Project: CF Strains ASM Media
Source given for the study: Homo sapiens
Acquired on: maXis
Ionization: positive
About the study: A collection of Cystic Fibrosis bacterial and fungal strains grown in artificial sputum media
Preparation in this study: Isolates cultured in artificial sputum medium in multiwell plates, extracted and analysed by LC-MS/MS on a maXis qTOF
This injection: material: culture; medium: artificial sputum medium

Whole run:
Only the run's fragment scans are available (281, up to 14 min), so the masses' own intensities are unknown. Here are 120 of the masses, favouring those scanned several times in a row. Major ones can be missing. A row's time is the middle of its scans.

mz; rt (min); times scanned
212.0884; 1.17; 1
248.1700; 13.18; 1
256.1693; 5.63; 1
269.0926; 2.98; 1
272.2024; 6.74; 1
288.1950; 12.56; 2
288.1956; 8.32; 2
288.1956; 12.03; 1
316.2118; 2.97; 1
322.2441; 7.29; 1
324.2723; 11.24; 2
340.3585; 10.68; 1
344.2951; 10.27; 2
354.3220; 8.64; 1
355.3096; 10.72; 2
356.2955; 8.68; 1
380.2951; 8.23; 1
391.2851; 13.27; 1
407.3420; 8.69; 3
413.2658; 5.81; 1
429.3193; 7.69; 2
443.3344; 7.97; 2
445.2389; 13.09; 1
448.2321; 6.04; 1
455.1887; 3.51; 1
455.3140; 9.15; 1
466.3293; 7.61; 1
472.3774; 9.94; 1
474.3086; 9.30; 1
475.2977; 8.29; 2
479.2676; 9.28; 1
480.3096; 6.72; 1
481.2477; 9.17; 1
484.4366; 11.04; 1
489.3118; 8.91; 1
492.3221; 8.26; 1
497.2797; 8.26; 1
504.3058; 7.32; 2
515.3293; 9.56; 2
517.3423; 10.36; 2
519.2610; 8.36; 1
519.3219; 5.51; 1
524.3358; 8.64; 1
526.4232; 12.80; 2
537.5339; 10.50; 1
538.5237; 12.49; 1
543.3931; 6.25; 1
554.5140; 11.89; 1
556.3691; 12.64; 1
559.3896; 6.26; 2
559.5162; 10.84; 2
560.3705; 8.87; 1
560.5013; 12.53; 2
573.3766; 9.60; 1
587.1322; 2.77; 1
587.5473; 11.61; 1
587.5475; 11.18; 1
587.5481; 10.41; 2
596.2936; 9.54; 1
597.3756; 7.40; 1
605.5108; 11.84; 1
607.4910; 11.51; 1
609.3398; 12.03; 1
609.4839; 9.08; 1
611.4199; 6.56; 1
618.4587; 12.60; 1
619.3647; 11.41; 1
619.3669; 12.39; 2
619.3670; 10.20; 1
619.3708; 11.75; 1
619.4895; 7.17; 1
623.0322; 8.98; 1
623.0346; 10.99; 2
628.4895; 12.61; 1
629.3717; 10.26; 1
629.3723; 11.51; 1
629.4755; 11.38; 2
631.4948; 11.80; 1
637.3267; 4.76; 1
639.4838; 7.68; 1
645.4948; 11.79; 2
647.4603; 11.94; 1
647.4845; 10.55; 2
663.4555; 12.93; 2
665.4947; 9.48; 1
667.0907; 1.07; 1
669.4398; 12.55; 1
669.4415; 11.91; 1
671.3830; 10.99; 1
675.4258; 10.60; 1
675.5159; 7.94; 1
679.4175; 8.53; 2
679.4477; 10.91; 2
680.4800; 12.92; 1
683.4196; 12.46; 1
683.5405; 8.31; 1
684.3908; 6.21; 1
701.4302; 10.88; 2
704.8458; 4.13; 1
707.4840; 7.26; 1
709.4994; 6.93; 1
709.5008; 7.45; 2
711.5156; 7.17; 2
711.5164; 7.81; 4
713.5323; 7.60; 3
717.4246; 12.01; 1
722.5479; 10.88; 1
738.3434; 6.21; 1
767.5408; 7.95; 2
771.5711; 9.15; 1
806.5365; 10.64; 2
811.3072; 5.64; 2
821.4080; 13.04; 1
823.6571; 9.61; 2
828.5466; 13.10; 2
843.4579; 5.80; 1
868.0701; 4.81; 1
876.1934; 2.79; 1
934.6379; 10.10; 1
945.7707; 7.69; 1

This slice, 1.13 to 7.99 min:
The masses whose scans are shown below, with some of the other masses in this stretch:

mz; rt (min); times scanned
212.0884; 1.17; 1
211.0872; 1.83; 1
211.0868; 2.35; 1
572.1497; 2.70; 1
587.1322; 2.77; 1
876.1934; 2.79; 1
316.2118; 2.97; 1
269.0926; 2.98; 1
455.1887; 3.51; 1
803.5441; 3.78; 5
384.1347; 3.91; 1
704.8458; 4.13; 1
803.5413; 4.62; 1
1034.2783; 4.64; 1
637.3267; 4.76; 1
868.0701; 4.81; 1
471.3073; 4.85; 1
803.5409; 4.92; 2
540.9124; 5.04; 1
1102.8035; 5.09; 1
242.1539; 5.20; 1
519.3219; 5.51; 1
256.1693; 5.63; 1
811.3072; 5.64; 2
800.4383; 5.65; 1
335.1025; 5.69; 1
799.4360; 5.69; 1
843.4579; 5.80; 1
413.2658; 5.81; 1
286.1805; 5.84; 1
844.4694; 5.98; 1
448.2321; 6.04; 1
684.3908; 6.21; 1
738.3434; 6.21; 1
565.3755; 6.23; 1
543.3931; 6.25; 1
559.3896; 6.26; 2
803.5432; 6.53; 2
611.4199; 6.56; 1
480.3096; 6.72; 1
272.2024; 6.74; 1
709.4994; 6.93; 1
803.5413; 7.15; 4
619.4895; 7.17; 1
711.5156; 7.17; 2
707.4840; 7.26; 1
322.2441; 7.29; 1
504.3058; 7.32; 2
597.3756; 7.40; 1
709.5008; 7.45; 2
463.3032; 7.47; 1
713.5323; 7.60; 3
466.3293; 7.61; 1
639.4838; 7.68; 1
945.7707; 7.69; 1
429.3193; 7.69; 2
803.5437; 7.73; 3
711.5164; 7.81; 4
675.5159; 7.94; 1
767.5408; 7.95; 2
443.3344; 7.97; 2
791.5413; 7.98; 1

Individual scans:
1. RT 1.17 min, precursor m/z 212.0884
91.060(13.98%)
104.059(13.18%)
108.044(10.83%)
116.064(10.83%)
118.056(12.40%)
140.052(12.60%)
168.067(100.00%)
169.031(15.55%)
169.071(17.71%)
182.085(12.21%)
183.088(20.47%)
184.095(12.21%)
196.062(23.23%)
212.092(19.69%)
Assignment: Precursor loses CO to 184.095.

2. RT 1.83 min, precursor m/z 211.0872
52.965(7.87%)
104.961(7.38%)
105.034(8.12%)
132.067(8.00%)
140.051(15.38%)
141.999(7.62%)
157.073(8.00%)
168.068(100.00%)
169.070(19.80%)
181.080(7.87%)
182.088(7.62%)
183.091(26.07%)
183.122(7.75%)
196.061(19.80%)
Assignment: Likely formula C13H10N2O ([M+H]+, ion C13H11N2O+). Estimated probability 0.93.
Ranked candidates:
Pyocyanin, C[n+]1c2ccccc2nc2c([O-])cccc21 as [M+H]+ (0.25)
C[n+]1c2ccccc2nc2cc(O)ccc21 as [M]+ (0.13)
not listed (0.62)

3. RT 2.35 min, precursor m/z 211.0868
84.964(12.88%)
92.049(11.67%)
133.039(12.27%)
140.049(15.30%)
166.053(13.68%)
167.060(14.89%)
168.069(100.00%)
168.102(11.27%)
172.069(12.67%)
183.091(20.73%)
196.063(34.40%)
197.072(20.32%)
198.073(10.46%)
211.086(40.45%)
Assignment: Peaks explained: 197.072 C12H9N2O+, 183.091 C12H11N2+, 140.049 C10H6N+. Likely formula C13H10N2O ([M+H]+, ion C13H11N2O+). Estimated probability 0.91.
Ranked candidates:
Pyocyanin, C[n+]1c2ccccc2nc2c([O-])cccc21 as [M+H]+ (0.22)
1-Methoxyphenazine, COc1cccc2nc3ccccc3nc12 as [M+H]+ (0.07)
C[n+]1c2ccccc2nc2cc(O)ccc21 as [M]+ (0.07)
not listed (0.64)

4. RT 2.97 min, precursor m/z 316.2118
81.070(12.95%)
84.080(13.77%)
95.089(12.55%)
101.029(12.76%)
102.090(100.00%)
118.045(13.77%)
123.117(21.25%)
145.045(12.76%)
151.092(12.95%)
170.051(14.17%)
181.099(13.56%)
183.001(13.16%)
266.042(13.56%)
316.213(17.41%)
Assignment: Tentative composition C16H30NO5+. This spectrum alone may not be enough to confirm it. Much of the strong signal is not assigned to this ion.

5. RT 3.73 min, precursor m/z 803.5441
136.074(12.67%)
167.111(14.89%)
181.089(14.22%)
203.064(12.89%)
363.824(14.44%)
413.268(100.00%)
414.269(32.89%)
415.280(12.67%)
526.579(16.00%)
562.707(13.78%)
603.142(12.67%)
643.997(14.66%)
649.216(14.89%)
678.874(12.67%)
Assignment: Tentative composition C48H76NaO8+. Much of the strong signal is not assigned to this ion.

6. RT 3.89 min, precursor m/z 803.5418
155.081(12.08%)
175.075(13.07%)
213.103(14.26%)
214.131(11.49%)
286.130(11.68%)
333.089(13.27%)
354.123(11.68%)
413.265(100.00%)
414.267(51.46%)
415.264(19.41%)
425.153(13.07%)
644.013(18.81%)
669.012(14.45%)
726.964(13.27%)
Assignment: Assigned product ions: 413.265 C24H38NaO4+, 175.075 C11H11O2+. Tentative composition C48H76NaO8+.

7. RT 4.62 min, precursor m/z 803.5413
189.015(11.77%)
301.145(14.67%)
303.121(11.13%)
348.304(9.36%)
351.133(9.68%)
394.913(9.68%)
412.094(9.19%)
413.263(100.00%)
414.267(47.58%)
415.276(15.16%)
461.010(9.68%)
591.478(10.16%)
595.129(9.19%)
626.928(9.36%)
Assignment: Assigned ions: 413.263 C24H38NaO4+, 301.145 C18H21O4+. Tentative composition C48H76NaO8+. Estimated probability 0.82.

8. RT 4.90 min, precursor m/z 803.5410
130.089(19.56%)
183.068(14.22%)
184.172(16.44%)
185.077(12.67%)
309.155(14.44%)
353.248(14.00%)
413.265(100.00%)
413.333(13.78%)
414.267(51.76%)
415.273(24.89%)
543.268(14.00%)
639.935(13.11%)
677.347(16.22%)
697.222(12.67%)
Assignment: Tentative composition C48H76NaO8+. This ion alone may not settle the call. Much of the strong signal is not assigned to this ion.

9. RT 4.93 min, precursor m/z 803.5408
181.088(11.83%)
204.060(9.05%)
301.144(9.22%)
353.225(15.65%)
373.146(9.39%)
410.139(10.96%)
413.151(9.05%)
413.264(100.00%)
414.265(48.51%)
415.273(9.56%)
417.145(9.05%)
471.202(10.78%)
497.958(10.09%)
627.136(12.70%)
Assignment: Tentative composition C48H76NaO8+. Estimated probability 0.60.

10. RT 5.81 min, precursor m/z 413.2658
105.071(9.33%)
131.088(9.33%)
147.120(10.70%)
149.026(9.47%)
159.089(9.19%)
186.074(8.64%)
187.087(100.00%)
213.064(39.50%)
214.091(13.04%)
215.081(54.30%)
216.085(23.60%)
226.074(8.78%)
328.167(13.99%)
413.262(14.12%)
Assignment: By mass alone: 105.071 C8H9+.

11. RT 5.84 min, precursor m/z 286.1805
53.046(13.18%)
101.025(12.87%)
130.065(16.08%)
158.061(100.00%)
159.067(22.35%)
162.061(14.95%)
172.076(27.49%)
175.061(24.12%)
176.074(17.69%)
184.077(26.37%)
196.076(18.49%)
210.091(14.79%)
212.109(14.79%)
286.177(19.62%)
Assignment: Likely formula C18H23NO2 ([M+H]+, ion C18H24NO2+). Estimated probability 0.94.
Ranked candidates for C18H23NO2 [M+H]+:
CCCCCC=CCc1c(C)c(O)c2ccccc2[n+]1[O-] (0.43)
not listed (0.57)

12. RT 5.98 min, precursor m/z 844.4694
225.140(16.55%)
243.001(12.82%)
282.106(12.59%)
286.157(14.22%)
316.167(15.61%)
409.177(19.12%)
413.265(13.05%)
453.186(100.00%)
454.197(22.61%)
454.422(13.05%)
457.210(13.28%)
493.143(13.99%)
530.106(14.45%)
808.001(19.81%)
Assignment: Tentative composition C42H70NO16+. Estimated probability 0.58.

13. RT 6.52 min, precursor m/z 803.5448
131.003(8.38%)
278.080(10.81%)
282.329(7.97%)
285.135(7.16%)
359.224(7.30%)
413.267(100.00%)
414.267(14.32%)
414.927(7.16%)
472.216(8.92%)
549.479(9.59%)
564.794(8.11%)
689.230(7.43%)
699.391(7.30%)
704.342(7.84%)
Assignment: Peaks explained: 359.224 C22H31O4+, 285.135 C14H21O6+. Ion formula C48H76NaO8+; adduct and structure open. Estimated probability 0.94.

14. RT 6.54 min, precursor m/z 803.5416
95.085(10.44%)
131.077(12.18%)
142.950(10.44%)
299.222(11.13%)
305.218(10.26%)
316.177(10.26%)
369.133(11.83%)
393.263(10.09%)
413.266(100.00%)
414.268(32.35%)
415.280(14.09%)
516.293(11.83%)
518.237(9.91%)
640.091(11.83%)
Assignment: Ion formula C48H76NaO8+; adduct and structure open. A better scan would help confirm this. Estimated probability 0.92.

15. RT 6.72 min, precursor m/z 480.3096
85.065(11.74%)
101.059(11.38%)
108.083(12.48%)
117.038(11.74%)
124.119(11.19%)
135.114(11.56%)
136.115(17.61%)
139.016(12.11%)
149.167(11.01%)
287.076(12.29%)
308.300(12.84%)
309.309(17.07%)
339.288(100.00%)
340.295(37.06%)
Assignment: Lipid: LPE 18:1 (C23H46NO7P, [M+H]+).

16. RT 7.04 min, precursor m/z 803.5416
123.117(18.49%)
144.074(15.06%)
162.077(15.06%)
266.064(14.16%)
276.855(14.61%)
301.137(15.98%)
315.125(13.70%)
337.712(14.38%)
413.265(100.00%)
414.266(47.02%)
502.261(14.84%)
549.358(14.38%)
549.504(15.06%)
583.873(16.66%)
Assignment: Tentative composition C48H76NaO8+. A better scan would help confirm this. Much of the strong signal is not assigned to this ion.

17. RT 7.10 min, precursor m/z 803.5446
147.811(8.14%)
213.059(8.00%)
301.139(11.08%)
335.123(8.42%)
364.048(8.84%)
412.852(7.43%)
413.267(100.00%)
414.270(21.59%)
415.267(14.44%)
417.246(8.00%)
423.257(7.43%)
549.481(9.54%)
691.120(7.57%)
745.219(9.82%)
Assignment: Tentative composition C48H76NaO8+. Estimated probability 0.88.

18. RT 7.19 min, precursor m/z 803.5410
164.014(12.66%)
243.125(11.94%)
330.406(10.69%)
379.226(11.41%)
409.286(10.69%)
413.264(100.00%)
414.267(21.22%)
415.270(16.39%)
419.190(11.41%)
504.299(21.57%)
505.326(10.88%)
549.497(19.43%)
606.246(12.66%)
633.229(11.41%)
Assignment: Tentative composition C48H76NaO8+. A better scan would help confirm this. Estimated probability 0.85.

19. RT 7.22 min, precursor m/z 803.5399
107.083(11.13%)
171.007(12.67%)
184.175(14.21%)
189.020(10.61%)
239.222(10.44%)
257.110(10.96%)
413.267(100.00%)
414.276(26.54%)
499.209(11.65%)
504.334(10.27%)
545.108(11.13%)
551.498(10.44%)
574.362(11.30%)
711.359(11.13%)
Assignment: Tentative composition C48H76NaO8+. A better scan would help confirm this. Estimated probability 0.83.

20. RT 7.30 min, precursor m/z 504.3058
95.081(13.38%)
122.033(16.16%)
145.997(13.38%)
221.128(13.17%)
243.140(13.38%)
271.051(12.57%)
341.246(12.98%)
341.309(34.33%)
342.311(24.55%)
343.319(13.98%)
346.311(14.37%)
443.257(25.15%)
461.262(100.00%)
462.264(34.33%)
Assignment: Probably LPE 18:0, C23H48NO7P, as [M+Na]+. Estimated probability 0.81.

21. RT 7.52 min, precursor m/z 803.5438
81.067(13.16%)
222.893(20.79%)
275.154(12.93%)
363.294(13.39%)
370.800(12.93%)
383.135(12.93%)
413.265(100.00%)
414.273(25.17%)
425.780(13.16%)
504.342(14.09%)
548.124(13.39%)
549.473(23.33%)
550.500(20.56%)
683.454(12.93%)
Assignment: Tentative composition C48H76NaO8+.

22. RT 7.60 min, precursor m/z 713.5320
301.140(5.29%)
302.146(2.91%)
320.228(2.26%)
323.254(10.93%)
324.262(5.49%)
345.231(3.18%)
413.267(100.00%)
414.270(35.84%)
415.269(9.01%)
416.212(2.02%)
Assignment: Formula candidates: C39H73N2O9+ 0.09.

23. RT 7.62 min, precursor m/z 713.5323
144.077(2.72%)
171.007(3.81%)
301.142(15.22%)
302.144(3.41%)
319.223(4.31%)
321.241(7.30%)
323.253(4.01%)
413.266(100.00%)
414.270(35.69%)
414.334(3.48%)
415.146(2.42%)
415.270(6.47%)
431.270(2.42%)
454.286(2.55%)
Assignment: Formula candidates: C39H73N2O9+ 0.08.

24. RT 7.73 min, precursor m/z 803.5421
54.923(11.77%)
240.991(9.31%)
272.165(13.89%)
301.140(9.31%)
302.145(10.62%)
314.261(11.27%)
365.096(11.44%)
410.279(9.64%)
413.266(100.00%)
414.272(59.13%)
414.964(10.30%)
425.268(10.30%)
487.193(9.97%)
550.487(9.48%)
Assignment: Tentative composition C48H76NaO8+. Estimated probability 0.60.

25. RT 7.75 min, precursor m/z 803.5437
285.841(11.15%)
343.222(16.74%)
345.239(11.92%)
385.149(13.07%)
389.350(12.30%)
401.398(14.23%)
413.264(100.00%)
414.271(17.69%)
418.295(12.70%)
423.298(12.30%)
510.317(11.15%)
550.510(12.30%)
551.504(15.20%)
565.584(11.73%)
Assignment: Tentative composition C48H76NaO8+. Estimated probability 0.60.

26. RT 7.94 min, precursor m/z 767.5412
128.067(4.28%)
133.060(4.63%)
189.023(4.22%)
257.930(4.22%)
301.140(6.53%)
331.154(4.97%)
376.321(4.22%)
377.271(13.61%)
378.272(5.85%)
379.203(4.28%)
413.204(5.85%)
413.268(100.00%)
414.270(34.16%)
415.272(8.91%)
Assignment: Tentative composition C45H76NaO8+. This ion alone may not settle the call. Estimated probability 0.68.

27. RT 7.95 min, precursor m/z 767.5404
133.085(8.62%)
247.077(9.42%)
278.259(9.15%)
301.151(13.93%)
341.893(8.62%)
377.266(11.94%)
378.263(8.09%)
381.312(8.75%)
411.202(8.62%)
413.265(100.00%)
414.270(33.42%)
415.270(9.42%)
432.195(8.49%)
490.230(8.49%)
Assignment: Tentative composition C45H76NaO8+. This ion alone may not settle the call. Estimated probability 0.57.

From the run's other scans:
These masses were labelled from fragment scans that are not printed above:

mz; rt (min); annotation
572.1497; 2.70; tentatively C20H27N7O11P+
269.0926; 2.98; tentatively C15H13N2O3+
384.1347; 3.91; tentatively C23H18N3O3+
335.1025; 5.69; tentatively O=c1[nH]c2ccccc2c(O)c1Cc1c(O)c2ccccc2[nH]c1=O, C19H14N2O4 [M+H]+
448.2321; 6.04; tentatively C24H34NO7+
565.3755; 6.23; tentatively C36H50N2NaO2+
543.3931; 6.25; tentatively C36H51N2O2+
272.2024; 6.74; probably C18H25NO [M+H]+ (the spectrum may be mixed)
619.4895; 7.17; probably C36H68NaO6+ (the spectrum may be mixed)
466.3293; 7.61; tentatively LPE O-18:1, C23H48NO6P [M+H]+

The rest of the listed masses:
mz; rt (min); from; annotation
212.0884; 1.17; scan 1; unassigned
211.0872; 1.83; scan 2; probably C13H10N2O [M+H]+
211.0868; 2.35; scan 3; probably C13H10N2O [M+H]+
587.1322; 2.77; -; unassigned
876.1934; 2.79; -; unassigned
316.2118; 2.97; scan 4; tentatively C16H30NO5+ (the spectrum may be mixed)
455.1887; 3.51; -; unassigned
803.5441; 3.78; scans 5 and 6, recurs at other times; tentatively C48H76NaO8+ (the spectrum may be mixed) (perhaps background, or a peak's tail)
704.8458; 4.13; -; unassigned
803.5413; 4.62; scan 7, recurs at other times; tentatively C48H76NaO8+ (perhaps background, or a peak's tail)
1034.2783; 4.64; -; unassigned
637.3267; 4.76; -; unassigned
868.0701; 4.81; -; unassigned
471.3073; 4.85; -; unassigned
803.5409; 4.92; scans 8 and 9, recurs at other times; tentatively C48H76NaO8+ (the spectrum may be mixed) (perhaps background, or a peak's tail)
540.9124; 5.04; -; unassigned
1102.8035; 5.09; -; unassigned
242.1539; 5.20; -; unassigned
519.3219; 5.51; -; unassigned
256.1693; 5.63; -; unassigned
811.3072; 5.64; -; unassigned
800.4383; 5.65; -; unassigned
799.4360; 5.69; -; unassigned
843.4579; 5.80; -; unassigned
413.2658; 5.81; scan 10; unassigned
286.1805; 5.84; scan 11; probably C18H23NO2 [M+H]+
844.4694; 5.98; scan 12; tentatively C42H70NO16+
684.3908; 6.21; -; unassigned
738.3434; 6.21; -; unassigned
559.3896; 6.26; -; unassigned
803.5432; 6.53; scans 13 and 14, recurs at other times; C48H76NaO8+ (perhaps background, or a peak's tail)
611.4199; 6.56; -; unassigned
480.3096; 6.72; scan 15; LPE 18:1, C23H46NO7P [M+H]+
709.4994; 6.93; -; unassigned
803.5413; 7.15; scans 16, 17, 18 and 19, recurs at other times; tentatively C48H76NaO8+ (the spectrum may be mixed) (perhaps background, or a peak's tail)
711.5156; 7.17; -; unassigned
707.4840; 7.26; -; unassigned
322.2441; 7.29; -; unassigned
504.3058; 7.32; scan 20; likely LPE 18:0, C23H48NO7P [M+Na]+
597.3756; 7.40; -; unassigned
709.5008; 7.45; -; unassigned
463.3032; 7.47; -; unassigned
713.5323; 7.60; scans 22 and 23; unassigned
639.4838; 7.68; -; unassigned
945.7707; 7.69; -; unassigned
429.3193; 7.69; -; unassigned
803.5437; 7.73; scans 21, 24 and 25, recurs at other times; tentatively C48H76NaO8+ (perhaps background, or a peak's tail)
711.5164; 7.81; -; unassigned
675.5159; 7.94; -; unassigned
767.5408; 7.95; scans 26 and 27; tentatively C45H76NaO8+
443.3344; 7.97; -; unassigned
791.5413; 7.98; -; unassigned